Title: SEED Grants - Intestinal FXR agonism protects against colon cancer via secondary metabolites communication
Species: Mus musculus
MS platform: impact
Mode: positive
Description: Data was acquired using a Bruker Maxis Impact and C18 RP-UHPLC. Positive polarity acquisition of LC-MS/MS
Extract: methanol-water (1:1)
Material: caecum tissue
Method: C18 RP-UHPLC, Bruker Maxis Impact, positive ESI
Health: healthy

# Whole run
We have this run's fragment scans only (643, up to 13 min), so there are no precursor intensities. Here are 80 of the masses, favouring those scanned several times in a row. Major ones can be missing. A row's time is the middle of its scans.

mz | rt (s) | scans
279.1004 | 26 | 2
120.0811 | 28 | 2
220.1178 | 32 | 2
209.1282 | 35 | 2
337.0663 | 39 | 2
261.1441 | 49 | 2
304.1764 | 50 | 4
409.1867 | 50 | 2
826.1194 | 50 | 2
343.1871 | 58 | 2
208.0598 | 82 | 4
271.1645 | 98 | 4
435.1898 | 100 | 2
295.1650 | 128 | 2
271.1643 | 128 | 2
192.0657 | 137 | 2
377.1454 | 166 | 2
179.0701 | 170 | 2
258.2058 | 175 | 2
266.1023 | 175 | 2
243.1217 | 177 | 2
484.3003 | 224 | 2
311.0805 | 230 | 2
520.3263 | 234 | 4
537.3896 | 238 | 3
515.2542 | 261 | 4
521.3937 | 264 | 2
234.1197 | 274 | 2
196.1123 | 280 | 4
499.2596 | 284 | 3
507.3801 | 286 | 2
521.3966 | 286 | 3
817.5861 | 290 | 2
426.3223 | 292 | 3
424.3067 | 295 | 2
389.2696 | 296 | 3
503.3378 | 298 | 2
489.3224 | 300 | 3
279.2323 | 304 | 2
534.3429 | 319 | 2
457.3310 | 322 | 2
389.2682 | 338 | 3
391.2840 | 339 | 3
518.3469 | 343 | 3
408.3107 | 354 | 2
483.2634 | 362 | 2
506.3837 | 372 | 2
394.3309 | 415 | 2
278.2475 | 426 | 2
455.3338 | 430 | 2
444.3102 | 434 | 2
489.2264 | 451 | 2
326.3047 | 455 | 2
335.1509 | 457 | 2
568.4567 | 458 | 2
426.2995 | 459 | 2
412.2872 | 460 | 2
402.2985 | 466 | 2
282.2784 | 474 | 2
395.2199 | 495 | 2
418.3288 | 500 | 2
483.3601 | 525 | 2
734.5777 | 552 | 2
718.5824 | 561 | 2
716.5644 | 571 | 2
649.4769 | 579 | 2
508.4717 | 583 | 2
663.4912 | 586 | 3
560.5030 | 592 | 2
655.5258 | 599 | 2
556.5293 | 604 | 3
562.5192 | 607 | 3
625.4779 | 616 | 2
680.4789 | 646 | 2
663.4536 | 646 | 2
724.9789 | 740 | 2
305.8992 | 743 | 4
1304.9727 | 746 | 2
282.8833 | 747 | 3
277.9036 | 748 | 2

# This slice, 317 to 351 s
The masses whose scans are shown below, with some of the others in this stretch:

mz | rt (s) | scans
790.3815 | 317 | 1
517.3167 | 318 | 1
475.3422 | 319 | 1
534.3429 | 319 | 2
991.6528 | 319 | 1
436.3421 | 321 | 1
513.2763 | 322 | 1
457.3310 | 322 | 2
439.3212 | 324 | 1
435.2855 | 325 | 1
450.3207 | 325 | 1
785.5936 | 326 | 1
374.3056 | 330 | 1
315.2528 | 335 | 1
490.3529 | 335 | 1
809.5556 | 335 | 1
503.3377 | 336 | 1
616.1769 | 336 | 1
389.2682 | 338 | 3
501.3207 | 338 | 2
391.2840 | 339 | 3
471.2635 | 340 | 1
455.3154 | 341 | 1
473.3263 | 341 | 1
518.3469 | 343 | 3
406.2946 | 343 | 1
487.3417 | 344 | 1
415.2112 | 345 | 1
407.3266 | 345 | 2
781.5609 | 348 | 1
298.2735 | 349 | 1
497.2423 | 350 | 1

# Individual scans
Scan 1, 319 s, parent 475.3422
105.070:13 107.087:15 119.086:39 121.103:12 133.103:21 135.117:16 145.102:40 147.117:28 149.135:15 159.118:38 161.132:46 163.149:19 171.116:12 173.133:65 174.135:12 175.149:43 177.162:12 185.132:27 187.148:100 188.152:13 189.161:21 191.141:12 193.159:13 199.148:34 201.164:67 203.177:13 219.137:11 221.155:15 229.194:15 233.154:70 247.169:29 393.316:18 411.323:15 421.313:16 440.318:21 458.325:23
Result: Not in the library, but it fragments like ilexgeninA (CC1CCC2(C(=O)O)CCC3(C)C(=CCC4C5(C)CCC(O)C(C)(C(=O)O)C5CCC43C)C2C1(C)O) offset by -27.9949 = -CO. 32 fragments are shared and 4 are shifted. Likely C29H46O5, observed as [M+H]+. The scaffold is a hypothesis.
Peaks: 393.316 = C28H41O+; 247.169 = C16H23O2+; 219.137 = C14H19O2+; 201.164 = C15H21+; 199.148 = C15H19+; 193.159 = C13H21O+; 187.148 = C14H19+; 175.149 = C13H19+; 173.133 = C13H17+; 171.116 = C13H15+; 163.149 = C12H19+; 161.132 = C12H17+; 159.118 = C12H15+; 147.117 = C11H15+; 145.102 = C11H13+; 135.117 = C10H15+; 119.086 = C9H11+; 105.070 = C8H9+

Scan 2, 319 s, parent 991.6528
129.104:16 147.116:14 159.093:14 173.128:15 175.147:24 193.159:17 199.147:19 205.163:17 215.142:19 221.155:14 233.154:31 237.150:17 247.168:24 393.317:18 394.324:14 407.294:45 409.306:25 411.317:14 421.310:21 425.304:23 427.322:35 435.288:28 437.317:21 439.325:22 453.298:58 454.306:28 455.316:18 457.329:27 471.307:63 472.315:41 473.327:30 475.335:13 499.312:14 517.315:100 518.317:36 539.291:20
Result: Low-mass fragments fit 147.116 C11H15+.

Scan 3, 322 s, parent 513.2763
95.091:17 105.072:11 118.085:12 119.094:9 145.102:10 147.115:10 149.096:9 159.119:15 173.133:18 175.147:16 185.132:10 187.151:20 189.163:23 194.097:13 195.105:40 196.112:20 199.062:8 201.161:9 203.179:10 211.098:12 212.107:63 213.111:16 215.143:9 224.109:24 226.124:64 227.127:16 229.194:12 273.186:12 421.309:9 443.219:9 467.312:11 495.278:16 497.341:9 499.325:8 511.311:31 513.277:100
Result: Low-mass fragments fit 173.133 C13H17+, 149.096 C10H13O+, 145.102 C11H13+.

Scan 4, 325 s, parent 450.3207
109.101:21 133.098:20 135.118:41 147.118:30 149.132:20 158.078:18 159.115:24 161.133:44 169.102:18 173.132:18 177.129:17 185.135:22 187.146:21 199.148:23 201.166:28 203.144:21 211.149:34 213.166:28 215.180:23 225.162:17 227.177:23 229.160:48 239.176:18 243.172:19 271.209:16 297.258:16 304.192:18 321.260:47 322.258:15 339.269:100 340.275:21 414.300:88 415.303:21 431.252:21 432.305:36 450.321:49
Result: [M+H]+, C26H43NO5, CC(CCC(=O)NCC(=O)O)C1CCC2C3CCC4CC(O)CCC4(C)C3CC(O)C12C, glycodeoxycholic acid [level 2].
Peaks: 450.321 = C26H44NO5+ (precursor); 414.300 = C26H40NO3+ (loss of 2 H2O); 339.269 = C24H35O+; 322.258 = C16H36NO5+; 304.192 = C18H26NO3+; 297.258 = C22H33+; 229.160 = C16H21O+; 215.180 = C16H23+; 211.149 = C16H19+; 203.144 = C14H19O+; 199.148 = C15H19+; 161.133 = C12H17+; 149.132 = C11H17+; 147.118 = C11H15+; 109.101 = C8H13+

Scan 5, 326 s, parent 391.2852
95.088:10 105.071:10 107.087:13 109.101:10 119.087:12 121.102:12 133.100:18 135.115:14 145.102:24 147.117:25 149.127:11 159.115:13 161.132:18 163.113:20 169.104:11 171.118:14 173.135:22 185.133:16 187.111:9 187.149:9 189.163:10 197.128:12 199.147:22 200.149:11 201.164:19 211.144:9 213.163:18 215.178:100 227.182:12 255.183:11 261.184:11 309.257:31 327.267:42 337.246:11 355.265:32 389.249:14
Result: Ion formula C24H39O4+; adduct and structure open. May be an in-source fragment. Estimated probability 1.00.
Peaks: 355.265 = C24H35O2+ (loss of 2 H2O); 327.267 = C23H35O+ (loss of CH2O2 + H2O); 309.257 = C23H33+; 215.178 = C16H23+; 201.164 = C15H21+; 199.147 = C15H19+; 189.163 = C14H21+; 187.149 = C14H19+; 185.133 = C14H17+; 163.113 = C11H15O+; 147.117 = C11H15+; 145.102 = C11H13+; 133.100 = C10H13+; 121.102 = C9H13+; 119.087 = C9H11+; 109.101 = C8H13+; 107.087 = C8H11+

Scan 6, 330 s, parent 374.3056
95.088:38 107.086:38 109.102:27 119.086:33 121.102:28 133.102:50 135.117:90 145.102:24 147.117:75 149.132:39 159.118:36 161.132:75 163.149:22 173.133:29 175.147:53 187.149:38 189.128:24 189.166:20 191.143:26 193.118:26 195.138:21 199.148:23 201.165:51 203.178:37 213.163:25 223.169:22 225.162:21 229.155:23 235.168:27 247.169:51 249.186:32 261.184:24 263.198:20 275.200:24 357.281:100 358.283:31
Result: Ion formula C24H40NO2+; adduct and structure open. Estimated probability 0.98.
Peaks: 275.200 = C18H27O2+ (loss of C6H13N); 249.186 = C16H25O2+; 247.169 = C16H23O2+; 235.168 = C15H23O2+; 223.169 = C14H23O2+; 201.165 = C15H21+; 199.148 = C15H19+; 195.138 = C12H19O2+; 191.143 = C13H19O+; 189.128 = C13H17O+; 175.147 = C13H19+; 173.133 = C13H17+; 163.149 = C12H19+; 161.132 = C12H17+; 159.118 = C12H15+; 149.132 = C11H17+; 147.117 = C11H15+; 145.102 = C11H13+; 135.117 = C10H15+; 121.102 = C9H13+; 119.086 = C9H11+; 107.086 = C8H11+

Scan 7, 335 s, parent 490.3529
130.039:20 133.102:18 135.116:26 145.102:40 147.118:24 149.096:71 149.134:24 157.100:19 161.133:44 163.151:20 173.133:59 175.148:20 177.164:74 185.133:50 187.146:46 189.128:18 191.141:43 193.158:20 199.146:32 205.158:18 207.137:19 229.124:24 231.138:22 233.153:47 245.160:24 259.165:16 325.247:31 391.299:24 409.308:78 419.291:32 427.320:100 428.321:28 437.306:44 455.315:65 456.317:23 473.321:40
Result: Likely formula C29H44O5 ([M+NH4]+, ion C29H48NO5+). Estimated probability 0.96.
Peaks: 455.315 = C29H43O4+ (loss of H2O + NH3); 437.306 = C29H41O3+ (loss of 2 H2O + NH3); 427.320 = C28H43O3+ (loss of CH5NO2); 391.299 = C28H39O+; 233.153 = C15H21O2+; 231.138 = C15H19O2+; 207.137 = C13H19O2+; 193.158 = C13H21O+; 189.128 = C13H17O+; 185.133 = C14H17+; 177.164 = C13H21+; 175.148 = C13H19+; 173.133 = C13H17+; 161.133 = C12H17+; 149.096 = C10H13O+; 135.116 = C10H15+; 133.102 = C10H13+

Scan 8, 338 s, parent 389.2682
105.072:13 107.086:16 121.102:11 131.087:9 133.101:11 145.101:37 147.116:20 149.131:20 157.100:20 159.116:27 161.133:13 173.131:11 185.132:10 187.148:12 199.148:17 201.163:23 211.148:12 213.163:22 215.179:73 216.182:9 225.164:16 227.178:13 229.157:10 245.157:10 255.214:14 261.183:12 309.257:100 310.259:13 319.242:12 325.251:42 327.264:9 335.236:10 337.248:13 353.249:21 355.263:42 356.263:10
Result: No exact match. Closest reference: 12-Ketolithocholic acid, CC(CCC(=O)O)C1CCC2C3CCC4CC(O)CCC4(C)C3CC(=O)C12C ([M+H-H2O]+ 373.2737), shifted by +15.9949 (+O). (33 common, 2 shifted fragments) That gives C24H37O4+. Probably an extra oxygen (hydroxylated or oxidized form); the site is not known. The scaffold is a hypothesis.
Peaks: 353.249 = C24H33O2+ (loss of 2 H2O); 335.236 = C24H31O+ (loss of 3 H2O); 325.251 = C23H33O+ (loss of CH2O2 + H2O); 309.257 = C23H33+ (loss of CH4O4); 225.164 = C17H21+; 215.179 = C16H23+; 211.148 = C16H19+; 201.163 = C15H21+; 199.148 = C15H19+; 187.148 = C14H19+; 185.132 = C14H17+; 161.133 = C12H17+; 159.116 = C12H15+; 157.100 = C12H13+; 147.116 = C11H15+; 145.101 = C11H13+; 133.101 = C10H13+; 121.102 = C9H13+; 107.086 = C8H11+

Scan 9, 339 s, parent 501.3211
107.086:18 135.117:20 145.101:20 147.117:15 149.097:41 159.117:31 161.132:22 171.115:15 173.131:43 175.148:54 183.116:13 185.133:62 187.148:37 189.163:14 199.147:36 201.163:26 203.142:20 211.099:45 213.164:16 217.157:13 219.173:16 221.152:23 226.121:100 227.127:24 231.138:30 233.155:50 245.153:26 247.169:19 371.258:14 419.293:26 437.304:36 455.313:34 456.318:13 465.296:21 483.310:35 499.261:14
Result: Ion formula C30H45O6+; adduct and structure open. Estimated probability 0.99.
Peaks: 483.310 = C30H43O5+ (loss of H2O); 437.304 = C29H41O3+ (loss of CH2O2 + H2O); 419.293 = C29H39O2+; 371.258 = C24H35O3+; 247.169 = C16H23O2+; 245.153 = C16H21O2+; 233.155 = C15H21O2+; 231.138 = C15H19O2+; 227.127 = C12H19O4+; 226.121 = C12H18O4+•; 213.164 = C16H21+; 201.163 = C15H21+; 189.163 = C14H21+; 187.148 = C14H19+; 185.133 = C14H17+; 175.148 = C13H19+; 161.132 = C12H17+; 159.117 = C12H15+; 149.097 = C10H13O+; 147.117 = C11H15+; 145.101 = C11H13+; 135.117 = C10H15+; 107.086 = C8H11+

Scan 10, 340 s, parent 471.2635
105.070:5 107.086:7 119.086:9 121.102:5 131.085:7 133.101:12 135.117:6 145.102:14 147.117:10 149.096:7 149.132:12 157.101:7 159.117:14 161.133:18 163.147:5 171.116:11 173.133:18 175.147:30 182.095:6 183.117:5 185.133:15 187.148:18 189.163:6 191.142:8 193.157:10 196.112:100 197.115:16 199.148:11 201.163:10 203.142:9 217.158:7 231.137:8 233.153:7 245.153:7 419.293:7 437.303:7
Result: Low-mass fragments fit 173.133 C13H17+, 161.133 C12H17+, 159.117 C12H15+, 157.101 C12H13+, 149.132 C11H17+, 149.096 C10H13O+, 147.117 C11H15+, 145.102 C11H13+, 135.117 C10H15+, 133.101 C10H13+, 131.085 C10H11+, 119.086 C9H11+, 107.086 C8H11+, 105.070 C8H9+.

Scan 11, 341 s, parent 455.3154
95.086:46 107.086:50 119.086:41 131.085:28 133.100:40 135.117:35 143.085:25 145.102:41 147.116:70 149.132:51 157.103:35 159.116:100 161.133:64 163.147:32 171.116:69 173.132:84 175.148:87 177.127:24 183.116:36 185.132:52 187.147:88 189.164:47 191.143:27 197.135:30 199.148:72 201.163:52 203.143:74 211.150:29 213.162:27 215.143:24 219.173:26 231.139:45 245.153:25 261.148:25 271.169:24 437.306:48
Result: Ion formula C29H43O4+; adduct and structure open. Estimated probability 0.99.
Peaks: 437.306 = C29H41O3+ (loss of H2O); 271.169 = C18H23O2+; 261.148 = C16H21O3+; 245.153 = C16H21O2+; 231.139 = C15H19O2+; 215.143 = C15H19O+; 203.143 = C14H19O+; 199.148 = C15H19+; 191.143 = C13H19O+; 189.164 = C14H21+; 185.132 = C14H17+; 183.116 = C14H15+; 177.127 = C12H17O+; 175.148 = C13H19+; 173.132 = C13H17+; 161.133 = C12H17+; 159.116 = C12H15+; 149.132 = C11H17+; 145.102 = C11H13+; 143.085 = C11H11+; 135.117 = C10H15+; 119.086 = C9H11+; 107.086 = C8H11+; 95.086 = C7H11+

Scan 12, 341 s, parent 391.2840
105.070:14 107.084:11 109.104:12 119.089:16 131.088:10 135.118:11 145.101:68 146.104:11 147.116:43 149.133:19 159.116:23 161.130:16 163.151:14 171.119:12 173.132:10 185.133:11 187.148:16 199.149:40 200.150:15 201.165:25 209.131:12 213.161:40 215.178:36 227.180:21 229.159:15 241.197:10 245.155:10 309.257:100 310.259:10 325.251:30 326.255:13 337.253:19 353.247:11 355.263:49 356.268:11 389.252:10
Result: Level 3: C24H38O4 | [M+H]+ | 12-Ketolithocholic acid or isomer | CC(CCC(=O)O)C1CCC2C3CCC4CC(O)CCC4(C)C3CC(=O)C12C.
Peaks: 355.263 = C24H35O2+ (loss of 2 H2O); 337.253 = C24H33O+ (loss of 3 H2O); 309.257 = C23H33+; 245.155 = C16H21O2+; 229.159 = C16H21O+; 227.180 = C17H23+; 201.165 = C15H21+; 187.148 = C14H19+; 185.133 = C14H17+; 173.132 = C13H17+; 149.133 = C11H17+; 147.116 = C11H15+; 145.101 = C11H13+; 105.070 = C8H9+

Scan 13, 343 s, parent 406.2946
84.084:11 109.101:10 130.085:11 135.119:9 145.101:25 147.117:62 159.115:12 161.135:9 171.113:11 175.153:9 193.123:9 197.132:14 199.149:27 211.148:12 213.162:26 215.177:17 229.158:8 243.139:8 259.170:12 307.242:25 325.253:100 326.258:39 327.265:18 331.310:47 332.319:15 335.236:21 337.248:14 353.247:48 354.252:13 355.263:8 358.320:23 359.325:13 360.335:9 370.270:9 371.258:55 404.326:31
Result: Likely formula C24H36O4 ([M+NH4]+, ion C24H40NO4+). Estimated probability 0.96.
Peaks: 371.258 = C24H35O3+ (loss of H2O + NH3); 353.247 = C24H33O2+ (loss of 2 H2O + NH3); 335.236 = C24H31O+; 325.253 = C23H33O+; 307.242 = C23H31+; 259.170 = C17H23O2+; 229.158 = C16H21O+; 211.148 = C16H19+; 199.149 = C15H19+; 197.132 = C15H17+; 193.123 = C12H17O2+; 147.117 = C11H15+; 145.101 = C11H13+; 109.101 = C8H13+
Ranked candidates: 3,12-Diketocholanic acid, CC(CCC(=O)O)C1CCC2C3CCC4CC(=O)CCC4(C)C3CC(=O)C12C as [M+NH4]+: 47%; CC(CCC(N)=O)C1CCC2C3C(O)CC4CC(O)CCC4(C)C3CC(=O)C12C as [M+H]+: 10%; 3alpha-Hydroxy-12-oxo-5beta-chol-6-en-24-oic Acid, CC(CCC(=O)O)C1CCC2C3C=CC4CC(O)CCC4(C)C3CC(=O)C12C as [M+NH4]+: 6%; not listed: 37%

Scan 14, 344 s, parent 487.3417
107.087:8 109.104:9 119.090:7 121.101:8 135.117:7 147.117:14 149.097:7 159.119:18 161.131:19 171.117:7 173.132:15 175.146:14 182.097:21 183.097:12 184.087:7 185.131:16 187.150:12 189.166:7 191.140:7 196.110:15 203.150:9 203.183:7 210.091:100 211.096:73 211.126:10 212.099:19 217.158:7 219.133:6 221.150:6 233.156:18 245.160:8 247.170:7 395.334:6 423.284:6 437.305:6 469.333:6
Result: Ion formula C30H47O5+; adduct and structure open. Much of the strong signal is not assigned to this ion.

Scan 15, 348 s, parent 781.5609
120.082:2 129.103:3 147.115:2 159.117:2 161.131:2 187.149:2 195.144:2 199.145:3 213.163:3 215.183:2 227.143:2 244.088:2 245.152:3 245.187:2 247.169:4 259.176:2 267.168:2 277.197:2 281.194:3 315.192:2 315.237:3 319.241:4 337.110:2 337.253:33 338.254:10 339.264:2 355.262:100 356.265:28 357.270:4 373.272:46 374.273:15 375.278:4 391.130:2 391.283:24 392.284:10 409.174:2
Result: Ion formula C48H77O8+; adduct and structure open. Estimated probability 1.00.
Peaks: 391.283 = C24H39O4+; 373.272 = C24H37O3+; 355.262 = C24H35O2+; 337.253 = C24H33O+

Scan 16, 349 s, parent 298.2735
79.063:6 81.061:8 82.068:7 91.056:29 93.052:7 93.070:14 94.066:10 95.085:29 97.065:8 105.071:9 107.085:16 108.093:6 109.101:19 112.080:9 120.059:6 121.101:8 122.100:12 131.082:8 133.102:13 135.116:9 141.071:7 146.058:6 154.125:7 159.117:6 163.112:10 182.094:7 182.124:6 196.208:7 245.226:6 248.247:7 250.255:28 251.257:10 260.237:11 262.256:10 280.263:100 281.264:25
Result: Ion formula C18H36NO2+; adduct and structure open. Estimated probability 0.99.
Peaks: 280.263 = C18H34NO+ (loss of H2O); 245.226 = C18H29+ (loss of 2 H2O + NH3); 163.112 = C11H15O+; 159.117 = C12H15+; 133.102 = C10H13+; 121.101 = C9H13+; 109.101 = C8H13+; 107.085 = C8H11+; 105.071 = C8H9+; 97.065 = C6H9O+; 95.085 = C7H11+; 94.066 = C6H8N+; 93.070 = C7H9+

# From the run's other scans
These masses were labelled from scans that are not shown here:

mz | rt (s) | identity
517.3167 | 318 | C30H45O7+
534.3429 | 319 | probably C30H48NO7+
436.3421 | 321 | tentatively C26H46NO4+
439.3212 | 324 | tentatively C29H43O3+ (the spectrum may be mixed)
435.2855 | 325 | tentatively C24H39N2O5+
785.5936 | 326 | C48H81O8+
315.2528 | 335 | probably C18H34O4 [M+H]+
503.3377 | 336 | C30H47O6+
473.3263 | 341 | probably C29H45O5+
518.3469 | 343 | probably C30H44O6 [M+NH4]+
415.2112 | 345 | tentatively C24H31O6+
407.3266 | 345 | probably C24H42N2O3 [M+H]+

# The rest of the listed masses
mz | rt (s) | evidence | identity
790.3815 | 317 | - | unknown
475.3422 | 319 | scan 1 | probably C29H46O5 [M+H]+
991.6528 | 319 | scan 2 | unknown
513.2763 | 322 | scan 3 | unknown
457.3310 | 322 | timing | probably [M+H-H2O]+ of the molecule that gives 475.3422 (C29H46O5)
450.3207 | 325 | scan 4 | putatively glycodeoxycholic acid, C26H43NO5 [M+H]+
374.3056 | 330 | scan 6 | C24H40NO2+
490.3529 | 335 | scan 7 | probably C29H44O5 [M+NH4]+
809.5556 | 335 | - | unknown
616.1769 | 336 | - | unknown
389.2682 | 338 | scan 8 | C24H37O4+
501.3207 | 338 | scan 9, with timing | probably [M+H]+ of the molecule that gives 518.3469 (C30H44O6)
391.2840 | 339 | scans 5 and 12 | tentatively 12-Ketolithocholic acid or an isomer, C24H38O4 [M+H]+
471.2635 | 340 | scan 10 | unknown
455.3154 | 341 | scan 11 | C29H43O4+
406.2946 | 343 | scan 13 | probably C24H36O4 [M+NH4]+
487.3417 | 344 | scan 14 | probably C30H47O5+ (the spectrum may be mixed)
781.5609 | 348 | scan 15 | C48H77O8+
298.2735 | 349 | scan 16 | C18H36NO2+
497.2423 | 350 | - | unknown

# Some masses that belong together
- At 319 s, 2 masses probably come from one molecule, C29H46O5: 475.3422 [M+H]+ and 457.3310 [M+H-H2O]+.
- At 343 s, 2 masses probably come from one molecule, C30H44O6: 518.3469 [M+NH4]+ and 501.3207 [M+H]+.